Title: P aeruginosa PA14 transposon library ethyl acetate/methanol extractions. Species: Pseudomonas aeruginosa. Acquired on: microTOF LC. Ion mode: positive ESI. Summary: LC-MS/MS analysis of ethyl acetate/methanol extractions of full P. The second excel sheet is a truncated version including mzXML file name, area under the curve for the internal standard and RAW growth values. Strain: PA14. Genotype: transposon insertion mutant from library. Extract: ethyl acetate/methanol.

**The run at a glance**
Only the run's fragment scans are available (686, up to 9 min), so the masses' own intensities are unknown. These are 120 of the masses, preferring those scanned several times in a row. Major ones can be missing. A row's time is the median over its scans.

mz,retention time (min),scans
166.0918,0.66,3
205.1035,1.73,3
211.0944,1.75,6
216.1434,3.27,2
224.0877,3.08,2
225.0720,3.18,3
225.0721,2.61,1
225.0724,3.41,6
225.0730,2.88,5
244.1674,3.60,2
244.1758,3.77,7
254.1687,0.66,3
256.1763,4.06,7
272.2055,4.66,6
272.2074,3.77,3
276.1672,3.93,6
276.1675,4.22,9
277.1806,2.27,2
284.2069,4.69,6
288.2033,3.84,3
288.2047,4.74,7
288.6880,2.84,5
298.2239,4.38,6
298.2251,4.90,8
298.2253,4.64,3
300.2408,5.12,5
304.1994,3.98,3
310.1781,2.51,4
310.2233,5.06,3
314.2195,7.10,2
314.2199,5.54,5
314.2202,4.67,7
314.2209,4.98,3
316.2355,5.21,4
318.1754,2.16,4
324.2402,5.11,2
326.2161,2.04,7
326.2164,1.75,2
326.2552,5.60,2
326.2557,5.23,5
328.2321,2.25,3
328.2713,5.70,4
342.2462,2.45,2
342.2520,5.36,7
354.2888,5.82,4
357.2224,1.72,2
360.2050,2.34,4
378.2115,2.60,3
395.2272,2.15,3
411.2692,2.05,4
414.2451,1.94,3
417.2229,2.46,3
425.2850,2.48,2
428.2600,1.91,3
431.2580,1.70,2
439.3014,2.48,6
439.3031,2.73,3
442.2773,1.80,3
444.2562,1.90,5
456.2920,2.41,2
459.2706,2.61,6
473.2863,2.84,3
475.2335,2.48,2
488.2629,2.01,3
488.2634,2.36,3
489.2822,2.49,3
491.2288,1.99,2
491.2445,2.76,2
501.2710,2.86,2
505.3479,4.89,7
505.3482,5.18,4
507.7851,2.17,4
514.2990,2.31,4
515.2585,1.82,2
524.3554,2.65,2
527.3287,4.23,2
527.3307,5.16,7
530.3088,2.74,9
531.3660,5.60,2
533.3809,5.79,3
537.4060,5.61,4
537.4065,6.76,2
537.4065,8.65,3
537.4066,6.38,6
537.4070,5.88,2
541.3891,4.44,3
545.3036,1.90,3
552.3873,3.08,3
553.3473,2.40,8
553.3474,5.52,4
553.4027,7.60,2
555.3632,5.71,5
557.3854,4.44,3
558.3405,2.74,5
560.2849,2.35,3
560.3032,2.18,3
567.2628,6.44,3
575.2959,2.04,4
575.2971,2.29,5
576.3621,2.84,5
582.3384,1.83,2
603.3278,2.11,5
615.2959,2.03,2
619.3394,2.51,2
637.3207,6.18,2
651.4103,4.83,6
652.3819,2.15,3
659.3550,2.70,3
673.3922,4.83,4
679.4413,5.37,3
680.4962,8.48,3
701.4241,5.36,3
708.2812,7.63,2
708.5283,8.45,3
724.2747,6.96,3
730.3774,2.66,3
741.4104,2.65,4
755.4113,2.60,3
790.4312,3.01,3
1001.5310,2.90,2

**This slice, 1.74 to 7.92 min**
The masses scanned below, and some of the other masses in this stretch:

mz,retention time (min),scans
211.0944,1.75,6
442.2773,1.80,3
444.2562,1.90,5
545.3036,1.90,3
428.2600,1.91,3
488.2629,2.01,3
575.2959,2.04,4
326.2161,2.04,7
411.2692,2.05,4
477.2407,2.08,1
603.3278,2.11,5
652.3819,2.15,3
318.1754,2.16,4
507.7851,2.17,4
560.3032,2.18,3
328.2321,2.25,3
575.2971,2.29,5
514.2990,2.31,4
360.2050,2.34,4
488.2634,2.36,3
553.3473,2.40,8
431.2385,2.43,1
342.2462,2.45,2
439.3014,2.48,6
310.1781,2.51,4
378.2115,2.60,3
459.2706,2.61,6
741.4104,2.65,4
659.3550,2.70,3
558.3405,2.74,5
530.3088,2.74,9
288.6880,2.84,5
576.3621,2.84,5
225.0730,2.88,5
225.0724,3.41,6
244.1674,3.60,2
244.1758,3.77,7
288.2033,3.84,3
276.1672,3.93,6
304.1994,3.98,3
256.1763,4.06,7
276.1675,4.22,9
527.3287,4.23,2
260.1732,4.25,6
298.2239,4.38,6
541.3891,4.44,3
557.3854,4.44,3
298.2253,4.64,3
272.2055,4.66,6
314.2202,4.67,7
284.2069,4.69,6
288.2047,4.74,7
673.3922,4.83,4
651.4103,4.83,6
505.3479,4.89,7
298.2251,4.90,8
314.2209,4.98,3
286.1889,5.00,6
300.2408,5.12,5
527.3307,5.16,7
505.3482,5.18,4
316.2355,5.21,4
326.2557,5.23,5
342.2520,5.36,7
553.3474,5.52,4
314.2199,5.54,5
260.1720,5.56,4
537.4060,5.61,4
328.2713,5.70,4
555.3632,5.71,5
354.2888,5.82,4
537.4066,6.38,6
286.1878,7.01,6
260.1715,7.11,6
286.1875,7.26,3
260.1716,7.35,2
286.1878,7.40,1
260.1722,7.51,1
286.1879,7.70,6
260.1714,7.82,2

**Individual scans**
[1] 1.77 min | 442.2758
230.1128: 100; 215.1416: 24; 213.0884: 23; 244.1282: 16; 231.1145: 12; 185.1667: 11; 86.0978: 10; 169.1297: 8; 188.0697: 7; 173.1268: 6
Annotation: Ion formula probably C25H36N3O4+. This spectrum alone may not be enough to confirm it. Estimated probability 0.54.
Fragment ions: m/z 244.1282 C10H18N3O4+; m/z 230.1128 C9H16N3O4+; m/z 213.0884 C9H13N2O4+; m/z 188.0697 C11H10NO2+; m/z 185.1667 C10H21N2O+; m/z 173.1268 C8H17N2O2+; m/z 86.0978 C5H12N+

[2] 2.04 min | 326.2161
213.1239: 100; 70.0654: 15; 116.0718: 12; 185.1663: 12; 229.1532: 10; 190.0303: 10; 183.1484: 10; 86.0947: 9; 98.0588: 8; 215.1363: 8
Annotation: Ion formula probably C21H28NO2+. A better scan would help confirm this. Much of the strong signal is not assigned to this ion.

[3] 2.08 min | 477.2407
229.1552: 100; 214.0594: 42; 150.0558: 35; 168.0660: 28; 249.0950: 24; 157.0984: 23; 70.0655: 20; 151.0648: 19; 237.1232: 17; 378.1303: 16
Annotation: C20H37N4O7S+; most likely C20H36N4O7S as [M+H]+. No structure assigned. Estimated probability 0.85. Likely class: Polypeptides. A better scan would help confirm this.
Candidates for C20H36N4O7S [M+H]+, with the chance of each: CCC(C)C(NC(=O)C1CCCN1C(=O)C(CCS(C)=O)NC(=O)C(N)C(C)O)C(=O)O (in silico): 7%; CC(C)CC(NC(=O)C1CCCN1C(=O)C(CCS(C)=O)NC(=O)C(N)C(C)O)C(=O)O (in silico): 3%; other: 90%
Fragment ions: m/z 378.1303 C14H24N3O7S+ loss of C6H13N; m/z 237.1232 C12H17N2O3+; m/z 229.1552 C11H21N2O3+; m/z 214.0594 C11H8N3O2+; m/z 168.0660 C8H10NO3+; m/z 157.0984 C7H13N2O2+; m/z 150.0558 C8H8NO2+; m/z 70.0655 C4H8N+

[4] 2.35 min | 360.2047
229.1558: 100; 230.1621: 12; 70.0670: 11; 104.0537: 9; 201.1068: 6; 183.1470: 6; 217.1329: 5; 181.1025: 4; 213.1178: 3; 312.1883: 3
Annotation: Ion formula probably C17H30NO7+. This spectrum alone may not be enough to confirm it. Much of the strong signal is not assigned to this ion.

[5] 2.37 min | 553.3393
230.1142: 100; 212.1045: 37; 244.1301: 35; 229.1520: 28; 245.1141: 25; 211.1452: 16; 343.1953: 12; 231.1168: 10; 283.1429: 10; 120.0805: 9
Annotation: C26H45N6O7+; most likely C26H44N6O7 as [M+H]+. No structure assigned. A better scan would help confirm this. Estimated probability 0.81.
Fragment ions: m/z 244.1301 C10H18N3O4+; m/z 230.1142 C9H16N3O4+; m/z 229.1520 C11H21N2O3+; m/z 211.1452 C11H19N2O2+; m/z 120.0805 C8H10N+

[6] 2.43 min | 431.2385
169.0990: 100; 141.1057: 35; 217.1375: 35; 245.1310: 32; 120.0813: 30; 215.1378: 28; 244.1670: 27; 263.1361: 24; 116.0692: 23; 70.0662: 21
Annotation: Ion formula probably C16H31N8O6+. This spectrum alone may not be enough to confirm it. Estimated probability 0.73.
Fragment ions: m/z 244.1670 C11H22N3O3+; m/z 169.0990 C8H13N2O2+; m/z 120.0813 C8H10N+; m/z 70.0662 C4H8N+

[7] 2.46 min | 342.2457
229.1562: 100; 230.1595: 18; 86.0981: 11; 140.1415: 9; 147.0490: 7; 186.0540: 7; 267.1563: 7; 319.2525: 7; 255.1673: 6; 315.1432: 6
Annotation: Ion formula probably C22H32NO2+. A better scan would help confirm this. Estimated probability 0.63.
Fragment ions: m/z 229.1562 C16H21O+; m/z 186.0540 C11H8NO2+; m/z 140.1415 C9H18N+; m/z 86.0981 C5H12N+

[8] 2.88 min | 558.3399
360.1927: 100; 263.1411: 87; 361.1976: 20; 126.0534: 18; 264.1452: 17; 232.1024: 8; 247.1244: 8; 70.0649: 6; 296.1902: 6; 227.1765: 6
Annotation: Ion formula probably C28H44N7O5+. This ion alone may not settle the call. Estimated probability 0.83.
Fragment ions: m/z 360.1927 C19H26N3O4+; m/z 247.1244 C17H15N2+; m/z 232.1024 C7H14N5O4+; m/z 227.1765 C12H23N2O2+; m/z 70.0649 C4H8N+

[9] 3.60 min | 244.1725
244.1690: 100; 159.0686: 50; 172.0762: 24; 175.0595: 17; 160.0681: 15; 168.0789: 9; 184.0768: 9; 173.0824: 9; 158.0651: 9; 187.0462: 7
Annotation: C16H22NO+; most likely C16H21NO as [M+H]+. No structure assigned.

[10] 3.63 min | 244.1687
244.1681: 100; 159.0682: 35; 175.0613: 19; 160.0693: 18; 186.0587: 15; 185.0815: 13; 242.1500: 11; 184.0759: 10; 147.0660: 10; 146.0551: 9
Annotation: C16H22NO+; most likely C16H21NO as [M+H]+. No structure assigned.

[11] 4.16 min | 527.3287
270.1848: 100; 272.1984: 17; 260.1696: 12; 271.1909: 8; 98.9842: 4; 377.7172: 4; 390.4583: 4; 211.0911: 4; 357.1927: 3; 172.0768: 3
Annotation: Tentatively Rha-C10-C10, CCCCCCCC(CC(=O)O)OC(=O)CC(CCCCCCC)OC1OC(C)C(O)C(O)C1O or a related isomer (C26H48O9, [M+Na]+). Estimated probability 0.57.

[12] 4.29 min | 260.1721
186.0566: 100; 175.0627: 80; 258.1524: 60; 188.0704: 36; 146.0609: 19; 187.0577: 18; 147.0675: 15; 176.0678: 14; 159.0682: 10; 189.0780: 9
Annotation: Likely calcium adduct ion: CaC15H26N+. A better scan would help confirm this. Estimated probability 0.55.

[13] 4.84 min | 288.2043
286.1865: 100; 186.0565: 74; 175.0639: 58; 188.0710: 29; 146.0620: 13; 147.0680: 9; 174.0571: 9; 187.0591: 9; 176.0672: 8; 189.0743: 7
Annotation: Likely magnesium adduct ion: MgC14H29N2ONa+. Estimated probability 0.58.

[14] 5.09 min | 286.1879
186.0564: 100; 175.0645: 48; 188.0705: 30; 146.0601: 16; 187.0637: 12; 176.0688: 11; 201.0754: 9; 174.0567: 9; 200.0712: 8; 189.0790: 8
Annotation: Likely calcium adduct ion: CaC15H29NNa+. Estimated probability 0.79.

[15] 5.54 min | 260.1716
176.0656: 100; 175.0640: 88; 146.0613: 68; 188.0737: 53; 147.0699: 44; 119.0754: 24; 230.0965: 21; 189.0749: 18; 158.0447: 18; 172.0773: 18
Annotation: Likely calcium adduct ion: CaC15H26N+. A better scan would help confirm this. Estimated probability 0.70.

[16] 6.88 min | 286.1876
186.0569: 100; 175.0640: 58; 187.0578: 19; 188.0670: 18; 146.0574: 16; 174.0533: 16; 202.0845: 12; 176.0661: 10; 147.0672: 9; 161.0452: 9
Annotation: Likely calcium adduct ion: CaC17H28N+. A better scan would help confirm this. Estimated probability 0.58.

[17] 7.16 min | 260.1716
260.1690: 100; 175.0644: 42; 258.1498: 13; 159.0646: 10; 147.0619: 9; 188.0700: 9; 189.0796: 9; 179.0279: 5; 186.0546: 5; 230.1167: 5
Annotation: Likely calcium adduct ion: CaC15H26N+. A better scan would help confirm this. Estimated probability 0.69.

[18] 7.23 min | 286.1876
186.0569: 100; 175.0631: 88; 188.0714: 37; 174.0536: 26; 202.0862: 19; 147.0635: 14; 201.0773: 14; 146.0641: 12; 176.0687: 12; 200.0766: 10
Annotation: Likely calcium adduct ion: CaC15H29NNa+. Estimated probability 0.79.

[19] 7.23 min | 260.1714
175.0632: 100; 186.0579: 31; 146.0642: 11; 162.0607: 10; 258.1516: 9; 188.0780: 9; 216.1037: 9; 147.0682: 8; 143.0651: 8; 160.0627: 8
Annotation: Likely calcium adduct ion: CaC15H26N+. A better scan would help confirm this. Estimated probability 0.72.

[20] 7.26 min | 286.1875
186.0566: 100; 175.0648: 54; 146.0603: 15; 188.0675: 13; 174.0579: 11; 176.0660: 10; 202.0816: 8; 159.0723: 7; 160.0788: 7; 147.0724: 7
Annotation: Likely calcium adduct ion: CaC15H29NNa+. Estimated probability 0.79.

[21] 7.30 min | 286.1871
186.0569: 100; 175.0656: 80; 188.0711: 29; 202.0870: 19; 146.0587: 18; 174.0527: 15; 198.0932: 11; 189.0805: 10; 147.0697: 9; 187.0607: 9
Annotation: Likely calcium adduct ion: CaC15H29NNa+. Estimated probability 0.79.

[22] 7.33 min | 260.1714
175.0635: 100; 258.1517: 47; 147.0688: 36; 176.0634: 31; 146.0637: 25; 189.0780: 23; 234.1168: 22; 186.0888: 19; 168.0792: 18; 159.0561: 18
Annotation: Likely calcium adduct ion: CaC15H26N+. A better scan would help confirm this. Estimated probability 0.68.

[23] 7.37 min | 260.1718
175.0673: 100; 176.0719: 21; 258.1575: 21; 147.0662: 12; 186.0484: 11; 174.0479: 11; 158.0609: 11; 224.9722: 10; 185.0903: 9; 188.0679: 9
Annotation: Likely calcium adduct ion: CaC15H26N+. A better scan would help confirm this. Estimated probability 0.70.

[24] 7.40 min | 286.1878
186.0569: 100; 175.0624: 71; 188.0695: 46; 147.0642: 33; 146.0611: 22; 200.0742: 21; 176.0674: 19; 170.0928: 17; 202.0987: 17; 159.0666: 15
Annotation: Likely calcium adduct ion: CaC17H28N+. A better scan would help confirm this. Estimated probability 0.57.

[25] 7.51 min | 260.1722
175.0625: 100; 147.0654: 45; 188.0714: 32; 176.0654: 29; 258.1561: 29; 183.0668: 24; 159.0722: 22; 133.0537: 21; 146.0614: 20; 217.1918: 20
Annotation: Likely calcium adduct ion: CaC15H26N+. A better scan would help confirm this. Estimated probability 0.66.

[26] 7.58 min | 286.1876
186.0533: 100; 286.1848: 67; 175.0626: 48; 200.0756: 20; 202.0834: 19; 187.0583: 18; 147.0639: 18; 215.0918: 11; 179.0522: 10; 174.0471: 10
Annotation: Likely calcium adduct ion: CaC17H28N+. A better scan would help confirm this. Estimated probability 0.53.

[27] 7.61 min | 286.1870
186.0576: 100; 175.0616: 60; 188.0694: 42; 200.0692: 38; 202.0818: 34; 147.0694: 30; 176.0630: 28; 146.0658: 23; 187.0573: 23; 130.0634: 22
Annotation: Likely calcium adduct ion: CaC17H28N+. A better scan would help confirm this. Estimated probability 0.66.

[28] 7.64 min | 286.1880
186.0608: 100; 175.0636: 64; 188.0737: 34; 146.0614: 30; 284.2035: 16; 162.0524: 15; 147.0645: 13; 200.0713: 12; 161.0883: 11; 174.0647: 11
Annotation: Likely calcium adduct ion: CaC17H28N+. A better scan would help confirm this. Estimated probability 0.54.

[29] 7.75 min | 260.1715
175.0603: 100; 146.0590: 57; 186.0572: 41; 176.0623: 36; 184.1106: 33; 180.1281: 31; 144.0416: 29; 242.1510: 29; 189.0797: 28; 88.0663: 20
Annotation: Likely calcium adduct ion: CaC15H26N+. A better scan would help confirm this. Estimated probability 0.71.

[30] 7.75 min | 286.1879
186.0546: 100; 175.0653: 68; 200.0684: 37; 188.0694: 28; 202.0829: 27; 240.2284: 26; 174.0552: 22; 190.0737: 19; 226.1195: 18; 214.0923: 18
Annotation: Likely calcium adduct ion: CaC17H28N+. A better scan would help confirm this. Estimated probability 0.62.

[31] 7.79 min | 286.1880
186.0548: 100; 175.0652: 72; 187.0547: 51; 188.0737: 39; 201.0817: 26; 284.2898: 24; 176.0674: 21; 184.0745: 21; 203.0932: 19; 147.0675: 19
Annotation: Likely calcium adduct ion: CaC15H29NNa+. Estimated probability 0.79.

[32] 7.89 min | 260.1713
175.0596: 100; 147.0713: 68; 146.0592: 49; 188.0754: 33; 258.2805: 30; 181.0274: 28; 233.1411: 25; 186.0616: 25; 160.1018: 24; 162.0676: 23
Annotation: Likely calcium adduct ion: CaC15H26N+. A better scan would help confirm this. Estimated probability 0.68.

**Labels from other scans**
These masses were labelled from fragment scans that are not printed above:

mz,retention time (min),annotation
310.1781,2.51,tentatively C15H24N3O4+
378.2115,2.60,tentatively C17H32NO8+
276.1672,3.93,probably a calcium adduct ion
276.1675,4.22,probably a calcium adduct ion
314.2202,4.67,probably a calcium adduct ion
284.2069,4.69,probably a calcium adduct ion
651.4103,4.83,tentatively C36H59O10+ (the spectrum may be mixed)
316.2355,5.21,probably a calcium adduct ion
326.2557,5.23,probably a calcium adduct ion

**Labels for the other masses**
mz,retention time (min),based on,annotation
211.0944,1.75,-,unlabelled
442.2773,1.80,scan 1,tentatively C25H36N3O4+
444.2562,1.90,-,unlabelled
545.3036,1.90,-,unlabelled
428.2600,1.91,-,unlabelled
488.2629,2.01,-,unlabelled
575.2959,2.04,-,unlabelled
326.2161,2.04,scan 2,tentatively C21H28NO2+ (the spectrum may be mixed)
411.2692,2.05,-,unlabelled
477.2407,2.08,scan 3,probably C20H36N4O7S [M+H]+
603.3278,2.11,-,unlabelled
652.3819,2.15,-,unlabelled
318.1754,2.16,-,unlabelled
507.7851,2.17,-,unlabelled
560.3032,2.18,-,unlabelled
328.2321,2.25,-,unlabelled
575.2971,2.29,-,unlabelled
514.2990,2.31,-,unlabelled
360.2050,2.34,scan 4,tentatively C17H30NO7+ (the spectrum may be mixed)
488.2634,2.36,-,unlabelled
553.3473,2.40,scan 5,probably C26H44N6O7 [M+H]+
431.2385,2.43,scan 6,tentatively C16H31N8O6+
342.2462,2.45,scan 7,tentatively C22H32NO2+
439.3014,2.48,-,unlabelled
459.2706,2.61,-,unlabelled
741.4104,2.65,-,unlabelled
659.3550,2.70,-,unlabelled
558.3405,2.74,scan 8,tentatively C28H44N7O5+
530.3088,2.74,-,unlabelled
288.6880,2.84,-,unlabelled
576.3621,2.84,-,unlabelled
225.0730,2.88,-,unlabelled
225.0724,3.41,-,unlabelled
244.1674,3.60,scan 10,probably C16H21NO [M+H]+
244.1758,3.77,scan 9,probably C16H21NO [M+H]+
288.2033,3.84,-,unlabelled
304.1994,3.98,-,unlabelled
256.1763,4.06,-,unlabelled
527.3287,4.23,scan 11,"tentatively Rha-C10-C10 or an isomer, C26H48O9 [M+Na]+"
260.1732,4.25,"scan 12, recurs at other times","probably a calcium adduct ion (perhaps background, or a peak's tail)"
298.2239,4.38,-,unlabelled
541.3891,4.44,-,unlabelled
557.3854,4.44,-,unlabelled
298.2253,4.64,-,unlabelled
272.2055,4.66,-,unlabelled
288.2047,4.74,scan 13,probably a magnesium adduct ion
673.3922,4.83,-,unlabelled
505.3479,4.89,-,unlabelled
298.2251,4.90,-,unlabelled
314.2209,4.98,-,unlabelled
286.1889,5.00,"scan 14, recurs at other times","probably a calcium adduct ion (perhaps background, or a peak's tail)"
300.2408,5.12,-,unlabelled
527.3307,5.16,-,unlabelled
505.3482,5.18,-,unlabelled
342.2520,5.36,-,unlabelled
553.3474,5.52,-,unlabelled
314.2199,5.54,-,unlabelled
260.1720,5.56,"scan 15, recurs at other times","probably a calcium adduct ion (perhaps background, or a peak's tail)"
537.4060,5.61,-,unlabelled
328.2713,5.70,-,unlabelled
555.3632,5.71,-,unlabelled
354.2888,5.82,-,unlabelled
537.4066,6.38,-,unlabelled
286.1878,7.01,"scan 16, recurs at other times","probably a calcium adduct ion (perhaps background, or a peak's tail)"
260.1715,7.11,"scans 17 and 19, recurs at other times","probably a calcium adduct ion (perhaps background, or a peak's tail)"
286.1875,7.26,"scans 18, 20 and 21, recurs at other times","probably a calcium adduct ion (perhaps background, or a peak's tail)"
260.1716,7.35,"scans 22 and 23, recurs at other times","probably a calcium adduct ion (perhaps background, or a peak's tail)"
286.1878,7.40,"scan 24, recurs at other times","probably a calcium adduct ion (perhaps background, or a peak's tail)"
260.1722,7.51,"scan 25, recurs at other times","probably a calcium adduct ion (perhaps background, or a peak's tail)"
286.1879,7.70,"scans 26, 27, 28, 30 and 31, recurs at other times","probably a calcium adduct ion (perhaps background, or a peak's tail)"
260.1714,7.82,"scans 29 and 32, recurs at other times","probably a calcium adduct ion (perhaps background, or a peak's tail)"